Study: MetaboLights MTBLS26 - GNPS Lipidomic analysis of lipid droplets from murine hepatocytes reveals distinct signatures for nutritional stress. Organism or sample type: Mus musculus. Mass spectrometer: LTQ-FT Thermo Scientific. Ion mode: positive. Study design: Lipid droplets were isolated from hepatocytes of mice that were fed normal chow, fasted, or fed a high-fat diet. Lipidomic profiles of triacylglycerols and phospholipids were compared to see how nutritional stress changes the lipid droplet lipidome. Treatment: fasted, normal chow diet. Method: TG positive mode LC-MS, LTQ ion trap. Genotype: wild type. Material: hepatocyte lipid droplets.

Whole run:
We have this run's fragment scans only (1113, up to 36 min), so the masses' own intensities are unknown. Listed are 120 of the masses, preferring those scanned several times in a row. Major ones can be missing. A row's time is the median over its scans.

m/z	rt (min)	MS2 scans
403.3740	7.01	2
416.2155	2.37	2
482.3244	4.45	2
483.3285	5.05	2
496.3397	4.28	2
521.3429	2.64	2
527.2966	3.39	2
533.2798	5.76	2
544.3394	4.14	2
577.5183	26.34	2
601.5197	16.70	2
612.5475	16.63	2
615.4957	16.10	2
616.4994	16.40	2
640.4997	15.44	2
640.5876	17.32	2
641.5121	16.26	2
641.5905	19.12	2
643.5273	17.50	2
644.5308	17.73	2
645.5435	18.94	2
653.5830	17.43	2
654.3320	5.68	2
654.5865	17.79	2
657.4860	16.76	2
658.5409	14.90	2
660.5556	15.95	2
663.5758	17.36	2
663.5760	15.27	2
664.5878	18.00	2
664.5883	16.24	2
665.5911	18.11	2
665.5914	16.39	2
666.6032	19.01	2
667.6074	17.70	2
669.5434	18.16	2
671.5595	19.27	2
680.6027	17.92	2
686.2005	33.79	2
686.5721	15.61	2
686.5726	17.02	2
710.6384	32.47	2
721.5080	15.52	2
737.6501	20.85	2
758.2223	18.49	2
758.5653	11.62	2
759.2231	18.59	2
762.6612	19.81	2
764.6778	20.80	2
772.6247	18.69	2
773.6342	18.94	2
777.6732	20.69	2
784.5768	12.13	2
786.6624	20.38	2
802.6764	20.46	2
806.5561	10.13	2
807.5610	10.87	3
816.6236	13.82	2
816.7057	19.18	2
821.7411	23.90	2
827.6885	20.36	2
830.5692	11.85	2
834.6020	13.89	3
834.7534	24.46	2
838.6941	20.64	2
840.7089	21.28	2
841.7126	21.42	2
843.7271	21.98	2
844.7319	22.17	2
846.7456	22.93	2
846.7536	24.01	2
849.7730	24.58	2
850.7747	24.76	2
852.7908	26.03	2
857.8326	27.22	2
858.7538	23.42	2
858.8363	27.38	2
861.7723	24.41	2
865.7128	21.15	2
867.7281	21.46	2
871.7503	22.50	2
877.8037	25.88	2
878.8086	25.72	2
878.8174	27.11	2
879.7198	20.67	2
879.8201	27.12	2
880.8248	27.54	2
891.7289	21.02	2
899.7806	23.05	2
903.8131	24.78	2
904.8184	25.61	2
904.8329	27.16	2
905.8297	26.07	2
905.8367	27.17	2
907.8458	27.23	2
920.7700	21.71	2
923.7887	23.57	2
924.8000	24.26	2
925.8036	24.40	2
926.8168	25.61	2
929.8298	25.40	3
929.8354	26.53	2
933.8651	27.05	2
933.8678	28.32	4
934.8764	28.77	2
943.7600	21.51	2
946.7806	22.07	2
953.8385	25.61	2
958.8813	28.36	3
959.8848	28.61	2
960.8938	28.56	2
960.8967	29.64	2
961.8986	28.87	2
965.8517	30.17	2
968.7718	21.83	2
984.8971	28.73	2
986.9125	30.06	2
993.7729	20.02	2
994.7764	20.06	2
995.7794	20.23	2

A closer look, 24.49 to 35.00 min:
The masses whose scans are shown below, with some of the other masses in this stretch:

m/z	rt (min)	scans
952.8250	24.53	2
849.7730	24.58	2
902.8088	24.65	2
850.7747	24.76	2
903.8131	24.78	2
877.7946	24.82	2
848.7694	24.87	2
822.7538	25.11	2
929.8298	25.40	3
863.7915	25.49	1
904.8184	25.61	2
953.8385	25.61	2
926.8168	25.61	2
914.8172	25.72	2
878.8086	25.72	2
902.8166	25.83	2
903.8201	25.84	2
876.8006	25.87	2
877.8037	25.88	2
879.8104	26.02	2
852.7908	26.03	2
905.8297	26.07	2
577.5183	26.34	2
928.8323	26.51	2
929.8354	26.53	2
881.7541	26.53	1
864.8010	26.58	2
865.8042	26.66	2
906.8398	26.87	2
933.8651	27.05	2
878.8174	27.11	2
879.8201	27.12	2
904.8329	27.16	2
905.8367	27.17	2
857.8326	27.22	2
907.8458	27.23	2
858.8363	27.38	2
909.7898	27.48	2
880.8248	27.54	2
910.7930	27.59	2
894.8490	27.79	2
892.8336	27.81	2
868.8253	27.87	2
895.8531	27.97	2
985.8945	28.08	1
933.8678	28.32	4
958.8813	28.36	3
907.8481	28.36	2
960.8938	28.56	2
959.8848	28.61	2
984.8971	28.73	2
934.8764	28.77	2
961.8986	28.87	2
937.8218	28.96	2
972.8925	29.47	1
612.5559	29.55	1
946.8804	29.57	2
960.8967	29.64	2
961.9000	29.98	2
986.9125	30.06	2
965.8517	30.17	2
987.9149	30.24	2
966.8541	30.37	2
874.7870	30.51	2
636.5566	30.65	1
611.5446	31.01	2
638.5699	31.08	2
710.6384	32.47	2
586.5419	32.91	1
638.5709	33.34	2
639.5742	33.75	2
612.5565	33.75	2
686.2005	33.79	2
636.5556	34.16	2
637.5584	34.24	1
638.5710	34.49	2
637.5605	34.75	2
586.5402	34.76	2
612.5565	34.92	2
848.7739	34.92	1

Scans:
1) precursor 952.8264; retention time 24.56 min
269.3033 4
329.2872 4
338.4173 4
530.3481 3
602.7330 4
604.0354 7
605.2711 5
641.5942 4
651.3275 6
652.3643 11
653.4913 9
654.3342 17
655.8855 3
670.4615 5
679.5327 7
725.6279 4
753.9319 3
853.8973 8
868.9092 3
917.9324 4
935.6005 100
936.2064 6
Best ion formula, uncertain: C61H110NO6+. This scan alone may not settle the call. Some main peaks are unassigned, so the spectrum may be mixed.

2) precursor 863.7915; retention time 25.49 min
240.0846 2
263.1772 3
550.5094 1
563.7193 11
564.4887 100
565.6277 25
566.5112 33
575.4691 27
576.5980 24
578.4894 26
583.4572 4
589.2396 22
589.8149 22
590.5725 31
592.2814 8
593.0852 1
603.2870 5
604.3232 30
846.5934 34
Best ion formula, uncertain: C54H104NO6+. What was isolated is the M+1 isotope of that ion.

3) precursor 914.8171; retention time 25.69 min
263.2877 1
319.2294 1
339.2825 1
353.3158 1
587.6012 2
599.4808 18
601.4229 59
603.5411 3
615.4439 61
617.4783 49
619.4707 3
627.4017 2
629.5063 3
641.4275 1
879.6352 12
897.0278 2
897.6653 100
Best ion formula, uncertain: C58H108NO6+. Some main peaks are unassigned, so the spectrum may be mixed.

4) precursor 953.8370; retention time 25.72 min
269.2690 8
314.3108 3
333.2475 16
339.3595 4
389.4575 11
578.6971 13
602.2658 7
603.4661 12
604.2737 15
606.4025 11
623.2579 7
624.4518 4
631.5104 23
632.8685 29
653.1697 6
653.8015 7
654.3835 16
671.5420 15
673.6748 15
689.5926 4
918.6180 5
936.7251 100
Best ion formula, uncertain: C61H110NO6+. What was isolated is the M+1 isotope of that ion.

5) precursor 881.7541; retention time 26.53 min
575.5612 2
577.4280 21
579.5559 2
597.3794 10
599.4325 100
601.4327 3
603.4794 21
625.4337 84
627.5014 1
Best ion formula, uncertain: C55H102NaO6+. Another ion of the same compound would help confirm this. Some main peaks are unassigned, so the spectrum may be mixed.

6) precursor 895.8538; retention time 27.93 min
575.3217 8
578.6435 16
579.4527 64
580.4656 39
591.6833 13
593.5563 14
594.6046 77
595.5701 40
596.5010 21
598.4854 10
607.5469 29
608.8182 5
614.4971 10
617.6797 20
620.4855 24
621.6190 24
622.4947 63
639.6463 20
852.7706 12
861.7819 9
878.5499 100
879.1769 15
Best ion formula, uncertain: C56H112NO6+. What was isolated is the M+1 isotope of that ion.

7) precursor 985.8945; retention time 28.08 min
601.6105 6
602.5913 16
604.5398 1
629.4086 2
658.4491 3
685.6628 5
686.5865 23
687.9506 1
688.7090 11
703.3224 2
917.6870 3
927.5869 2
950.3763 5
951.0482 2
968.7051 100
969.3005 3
Best ion formula, uncertain: C63H118NO6+. What was isolated is the M+1 isotope of that ion.

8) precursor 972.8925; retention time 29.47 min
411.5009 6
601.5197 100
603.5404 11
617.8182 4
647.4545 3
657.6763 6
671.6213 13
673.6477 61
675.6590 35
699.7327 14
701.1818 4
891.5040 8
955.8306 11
Best ion formula, uncertain: C62H118NO6+.
Peak formulas, by exact mass:
  699.7327: C49H95O+
  675.6590: C45H87O3+
  673.6477: C45H85O3+
  671.6213: C41H83O6+
  603.5404: C39H71O4+
  601.5197: C39H69O4+

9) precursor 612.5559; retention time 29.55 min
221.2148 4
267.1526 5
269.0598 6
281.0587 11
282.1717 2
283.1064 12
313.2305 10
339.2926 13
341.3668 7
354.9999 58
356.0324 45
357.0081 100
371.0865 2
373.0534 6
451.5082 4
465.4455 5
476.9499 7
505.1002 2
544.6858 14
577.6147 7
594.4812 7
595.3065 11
Best ion formula, uncertain: C37H74NO5+. Some main peaks are unassigned, so the spectrum may be mixed.

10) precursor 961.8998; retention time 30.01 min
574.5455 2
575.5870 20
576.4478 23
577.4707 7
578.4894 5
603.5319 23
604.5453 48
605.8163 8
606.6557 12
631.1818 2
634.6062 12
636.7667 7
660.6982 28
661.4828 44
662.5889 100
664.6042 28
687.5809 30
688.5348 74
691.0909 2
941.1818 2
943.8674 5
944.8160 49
Best ion formula, uncertain: C61H118NO6+. What was isolated is the M+1 isotope of that ion.

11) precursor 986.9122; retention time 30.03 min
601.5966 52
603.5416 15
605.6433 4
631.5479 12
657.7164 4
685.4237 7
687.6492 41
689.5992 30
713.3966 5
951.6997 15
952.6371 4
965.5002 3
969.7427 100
Best ion formula, uncertain: C63H120NO6+. (p = 0.81).
Peak formulas, by exact mass:
  687.6492: C42H87O6+
  601.5966: C41H77O2+

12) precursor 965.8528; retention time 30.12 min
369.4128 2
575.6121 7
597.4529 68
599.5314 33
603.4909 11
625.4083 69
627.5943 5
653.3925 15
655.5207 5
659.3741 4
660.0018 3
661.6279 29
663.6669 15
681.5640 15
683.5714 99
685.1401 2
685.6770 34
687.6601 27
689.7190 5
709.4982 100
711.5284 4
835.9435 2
Best ion formula, uncertain: C63H113O6+. This scan alone may not settle the call. Some main peaks are unassigned, so the spectrum may be mixed.

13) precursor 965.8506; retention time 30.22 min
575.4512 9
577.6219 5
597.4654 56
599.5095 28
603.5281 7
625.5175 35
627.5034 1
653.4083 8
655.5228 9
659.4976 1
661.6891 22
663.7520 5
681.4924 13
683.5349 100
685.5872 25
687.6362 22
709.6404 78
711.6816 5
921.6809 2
Best ion formula, uncertain: C63H113O6+. Some main peaks are unassigned, so the spectrum may be mixed.

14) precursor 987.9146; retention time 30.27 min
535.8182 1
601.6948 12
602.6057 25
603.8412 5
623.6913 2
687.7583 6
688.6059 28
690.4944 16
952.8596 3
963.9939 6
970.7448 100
Best ion formula, uncertain: C63H120NO6+. What was isolated is the M+1 isotope of that ion.

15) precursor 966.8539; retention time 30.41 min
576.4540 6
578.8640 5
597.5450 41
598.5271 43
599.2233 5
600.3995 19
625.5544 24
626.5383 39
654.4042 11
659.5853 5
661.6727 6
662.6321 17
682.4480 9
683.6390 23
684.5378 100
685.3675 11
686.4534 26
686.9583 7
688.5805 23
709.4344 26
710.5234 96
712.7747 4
Best ion formula, uncertain: C62H112NO6+. (p = 0.57).
Peak formulas, by exact mass:
  683.6390: C46H83O3+
  626.5383: C37H72NO6+
  625.5544: C42H73O3+
  597.5450: C37H73O5+

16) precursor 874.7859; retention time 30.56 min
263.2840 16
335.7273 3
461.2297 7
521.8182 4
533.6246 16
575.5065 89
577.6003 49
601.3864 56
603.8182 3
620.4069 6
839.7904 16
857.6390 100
Best ion formula, uncertain: C55H104NO6+. Some main peaks are unassigned, so the spectrum may be mixed.

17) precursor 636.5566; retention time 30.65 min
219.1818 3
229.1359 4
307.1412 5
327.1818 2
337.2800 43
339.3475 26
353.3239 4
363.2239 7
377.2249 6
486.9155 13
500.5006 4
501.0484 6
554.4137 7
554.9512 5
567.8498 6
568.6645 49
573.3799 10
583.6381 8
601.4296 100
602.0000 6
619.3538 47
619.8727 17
Best ion formula, uncertain: C39H74NO5+. Some main peaks are unassigned, so the spectrum may be mixed.

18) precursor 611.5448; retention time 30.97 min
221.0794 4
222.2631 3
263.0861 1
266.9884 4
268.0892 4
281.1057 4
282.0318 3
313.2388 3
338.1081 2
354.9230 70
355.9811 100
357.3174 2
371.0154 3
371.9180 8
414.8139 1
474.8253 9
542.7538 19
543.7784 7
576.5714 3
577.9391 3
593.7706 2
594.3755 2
Likely inorganic or metal-containing ion. (p = 0.65)

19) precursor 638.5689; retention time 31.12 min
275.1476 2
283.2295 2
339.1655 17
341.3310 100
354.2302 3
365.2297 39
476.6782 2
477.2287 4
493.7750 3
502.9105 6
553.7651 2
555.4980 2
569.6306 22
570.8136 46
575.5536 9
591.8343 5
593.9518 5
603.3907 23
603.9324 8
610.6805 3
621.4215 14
Best ion formula, uncertain: C39H76NO5+. This scan alone may not settle the call. Some main peaks are unassigned, so the spectrum may be mixed.

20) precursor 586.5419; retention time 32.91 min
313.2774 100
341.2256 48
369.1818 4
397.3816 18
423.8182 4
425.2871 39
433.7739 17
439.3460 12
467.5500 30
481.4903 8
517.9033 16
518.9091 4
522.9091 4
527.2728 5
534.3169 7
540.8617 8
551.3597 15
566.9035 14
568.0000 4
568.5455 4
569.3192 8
Composition C35H72NO5+; not identified further. Some main peaks are unassigned, so the spectrum may be mixed.

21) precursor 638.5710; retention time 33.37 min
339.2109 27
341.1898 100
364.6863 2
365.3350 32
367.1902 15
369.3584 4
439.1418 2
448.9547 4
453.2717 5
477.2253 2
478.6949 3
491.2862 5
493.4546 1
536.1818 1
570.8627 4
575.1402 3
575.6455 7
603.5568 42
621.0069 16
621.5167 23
Best ion formula, uncertain: C39H76NO5+. This scan alone may not settle the call.

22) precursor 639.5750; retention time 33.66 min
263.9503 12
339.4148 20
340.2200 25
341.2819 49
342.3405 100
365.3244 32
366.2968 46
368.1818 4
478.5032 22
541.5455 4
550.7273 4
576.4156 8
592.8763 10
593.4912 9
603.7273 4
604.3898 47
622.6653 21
Best ion formula, uncertain: C39H76NO5+. What was isolated is the M+1 isotope of that ion.

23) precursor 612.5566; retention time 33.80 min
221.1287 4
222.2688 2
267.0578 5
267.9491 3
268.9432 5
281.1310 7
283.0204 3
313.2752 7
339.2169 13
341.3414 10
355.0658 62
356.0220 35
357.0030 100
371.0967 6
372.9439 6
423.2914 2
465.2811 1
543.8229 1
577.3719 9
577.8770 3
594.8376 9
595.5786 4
Best ion formula, uncertain: C37H74NO5+. Some main peaks are unassigned, so the spectrum may be mixed.

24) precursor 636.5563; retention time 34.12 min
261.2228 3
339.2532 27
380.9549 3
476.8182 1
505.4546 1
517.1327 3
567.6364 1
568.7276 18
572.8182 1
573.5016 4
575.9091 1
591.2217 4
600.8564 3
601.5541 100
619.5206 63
Likely inorganic or metal-containing ion. (p = 0.65)

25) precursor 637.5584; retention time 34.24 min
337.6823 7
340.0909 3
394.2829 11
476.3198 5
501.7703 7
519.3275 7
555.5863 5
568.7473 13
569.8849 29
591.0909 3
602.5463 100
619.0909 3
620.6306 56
Likely inorganic or metal-containing ion. (p = 0.65)

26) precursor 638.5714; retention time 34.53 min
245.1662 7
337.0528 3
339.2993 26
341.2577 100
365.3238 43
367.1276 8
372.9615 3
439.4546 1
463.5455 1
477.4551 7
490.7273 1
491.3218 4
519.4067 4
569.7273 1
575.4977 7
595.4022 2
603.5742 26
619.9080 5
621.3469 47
Best ion formula, uncertain: C39H76NO5+. This scan alone may not settle the call.

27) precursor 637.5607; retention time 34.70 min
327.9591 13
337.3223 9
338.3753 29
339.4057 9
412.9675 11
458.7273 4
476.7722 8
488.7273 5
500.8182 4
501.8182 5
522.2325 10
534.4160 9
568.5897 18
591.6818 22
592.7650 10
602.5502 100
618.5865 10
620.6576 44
Likely inorganic or metal-containing ion. (p = 0.65)

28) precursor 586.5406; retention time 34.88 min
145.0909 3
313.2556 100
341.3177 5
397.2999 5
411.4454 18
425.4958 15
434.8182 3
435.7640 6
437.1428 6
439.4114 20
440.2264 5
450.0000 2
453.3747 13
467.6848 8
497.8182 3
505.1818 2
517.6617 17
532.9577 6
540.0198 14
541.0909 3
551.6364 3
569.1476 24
Best ion formula, uncertain: C35H72NO5+.
Peak formulas, by exact mass:
  439.4114: C28H55O3+ (C7H17NO2 lost)
  313.2556: C22H33O+

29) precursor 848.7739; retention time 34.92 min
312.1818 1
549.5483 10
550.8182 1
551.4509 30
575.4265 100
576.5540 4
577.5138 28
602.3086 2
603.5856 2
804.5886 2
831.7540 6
Best ion formula, uncertain: C53H102NO6+. Some main peaks are unassigned, so the spectrum may be mixed.

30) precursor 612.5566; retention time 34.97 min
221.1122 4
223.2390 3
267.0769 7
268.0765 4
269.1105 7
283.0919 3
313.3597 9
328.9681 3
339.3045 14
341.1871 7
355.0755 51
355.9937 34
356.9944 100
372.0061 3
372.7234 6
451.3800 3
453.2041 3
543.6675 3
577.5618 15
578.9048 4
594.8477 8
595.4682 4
Best ion formula, uncertain: C37H74NO5+. This scan alone may not settle the call. Some main peaks are unassigned, so the spectrum may be mixed.

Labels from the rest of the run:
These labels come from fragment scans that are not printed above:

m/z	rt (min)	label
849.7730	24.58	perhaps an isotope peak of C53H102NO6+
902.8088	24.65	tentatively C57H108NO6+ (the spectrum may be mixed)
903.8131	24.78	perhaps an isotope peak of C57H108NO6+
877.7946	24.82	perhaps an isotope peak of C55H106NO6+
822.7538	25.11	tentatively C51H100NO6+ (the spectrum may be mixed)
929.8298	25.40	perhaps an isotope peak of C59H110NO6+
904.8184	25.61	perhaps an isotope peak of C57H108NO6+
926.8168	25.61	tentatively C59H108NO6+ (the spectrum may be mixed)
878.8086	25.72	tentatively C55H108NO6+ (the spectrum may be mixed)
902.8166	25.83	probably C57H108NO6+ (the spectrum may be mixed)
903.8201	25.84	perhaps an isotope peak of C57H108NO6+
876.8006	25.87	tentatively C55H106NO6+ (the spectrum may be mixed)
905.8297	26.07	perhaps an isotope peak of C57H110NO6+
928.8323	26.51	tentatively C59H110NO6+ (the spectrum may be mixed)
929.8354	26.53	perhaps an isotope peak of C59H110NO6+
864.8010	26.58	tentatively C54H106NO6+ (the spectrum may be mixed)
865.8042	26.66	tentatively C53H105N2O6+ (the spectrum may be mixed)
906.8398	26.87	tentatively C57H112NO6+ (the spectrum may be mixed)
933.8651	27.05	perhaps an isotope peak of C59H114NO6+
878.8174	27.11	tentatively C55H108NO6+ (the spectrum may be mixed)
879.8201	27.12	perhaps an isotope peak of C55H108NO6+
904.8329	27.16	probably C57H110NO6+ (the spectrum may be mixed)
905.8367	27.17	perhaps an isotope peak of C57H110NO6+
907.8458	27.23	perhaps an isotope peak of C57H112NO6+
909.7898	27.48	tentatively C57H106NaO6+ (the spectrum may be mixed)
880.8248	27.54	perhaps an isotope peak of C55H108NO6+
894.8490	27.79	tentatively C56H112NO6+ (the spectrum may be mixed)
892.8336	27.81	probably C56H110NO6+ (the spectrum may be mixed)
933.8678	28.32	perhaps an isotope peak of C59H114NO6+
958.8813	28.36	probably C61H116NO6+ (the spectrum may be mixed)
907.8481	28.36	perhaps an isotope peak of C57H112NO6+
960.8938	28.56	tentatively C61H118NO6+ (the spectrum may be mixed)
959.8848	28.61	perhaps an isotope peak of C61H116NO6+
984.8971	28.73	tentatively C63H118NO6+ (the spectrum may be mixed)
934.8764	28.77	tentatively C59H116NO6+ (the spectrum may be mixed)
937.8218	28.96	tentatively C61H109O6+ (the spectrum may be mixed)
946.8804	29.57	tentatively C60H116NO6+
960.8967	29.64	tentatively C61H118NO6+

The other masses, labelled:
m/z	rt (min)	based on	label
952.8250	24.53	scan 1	tentatively C61H110NO6+ (the spectrum may be mixed)
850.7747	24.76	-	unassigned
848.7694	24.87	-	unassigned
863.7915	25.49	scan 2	perhaps an isotope peak of C54H104NO6+
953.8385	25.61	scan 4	perhaps an isotope peak of C61H110NO6+
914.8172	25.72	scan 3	tentatively C58H108NO6+ (the spectrum may be mixed)
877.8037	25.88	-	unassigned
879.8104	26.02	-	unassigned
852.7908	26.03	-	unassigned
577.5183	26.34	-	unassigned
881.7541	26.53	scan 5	tentatively C55H102NaO6+ (the spectrum may be mixed)
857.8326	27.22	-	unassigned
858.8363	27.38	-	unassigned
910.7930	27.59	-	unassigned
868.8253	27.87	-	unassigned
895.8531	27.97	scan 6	perhaps an isotope peak of C56H112NO6+
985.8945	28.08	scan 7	perhaps an isotope peak of C63H118NO6+
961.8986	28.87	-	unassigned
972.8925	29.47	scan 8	tentatively C62H118NO6+
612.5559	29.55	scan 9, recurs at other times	tentatively C37H74NO5+ (the spectrum may be mixed) (perhaps background, or a peak's tail)
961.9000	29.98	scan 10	perhaps an isotope peak of C61H118NO6+
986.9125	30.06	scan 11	tentatively C63H120NO6+
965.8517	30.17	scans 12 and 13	tentatively C63H113O6+ (the spectrum may be mixed)
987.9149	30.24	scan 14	perhaps an isotope peak of C63H120NO6+
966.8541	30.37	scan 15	tentatively C62H112NO6+
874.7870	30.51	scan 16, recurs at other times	tentatively C55H104NO6+ (the spectrum may be mixed) (perhaps background, or a peak's tail)
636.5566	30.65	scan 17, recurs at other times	tentatively C39H74NO5+ (the spectrum may be mixed) (perhaps background, or a peak's tail)
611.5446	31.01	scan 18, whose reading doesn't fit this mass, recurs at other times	unassigned (perhaps background, or a peak's tail)
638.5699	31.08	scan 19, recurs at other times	tentatively C39H76NO5+ (the spectrum may be mixed) (perhaps background, or a peak's tail)
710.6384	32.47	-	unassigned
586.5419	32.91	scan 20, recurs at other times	probably C35H72NO5+ (the spectrum may be mixed) (perhaps background, or a peak's tail)
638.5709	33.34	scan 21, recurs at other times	tentatively C39H76NO5+ (perhaps background, or a peak's tail)
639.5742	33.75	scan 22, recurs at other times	perhaps an isotope peak of C39H76NO5+ (perhaps background, or a peak's tail)
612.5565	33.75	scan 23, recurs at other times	tentatively C37H74NO5+ (the spectrum may be mixed) (perhaps background, or a peak's tail)
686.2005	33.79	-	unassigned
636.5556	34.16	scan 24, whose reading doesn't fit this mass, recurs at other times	unassigned (perhaps background, or a peak's tail)
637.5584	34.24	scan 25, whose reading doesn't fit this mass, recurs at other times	unassigned (perhaps background, or a peak's tail)
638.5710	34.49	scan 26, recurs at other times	tentatively C39H76NO5+ (perhaps background, or a peak's tail)
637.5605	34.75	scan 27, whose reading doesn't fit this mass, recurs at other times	unassigned (perhaps background, or a peak's tail)
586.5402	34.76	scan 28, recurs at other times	tentatively C35H72NO5+ (perhaps background, or a peak's tail)
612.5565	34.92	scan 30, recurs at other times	tentatively C37H74NO5+ (the spectrum may be mixed) (perhaps background, or a peak's tail)
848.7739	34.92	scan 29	tentatively C53H102NO6+ (the spectrum may be mixed)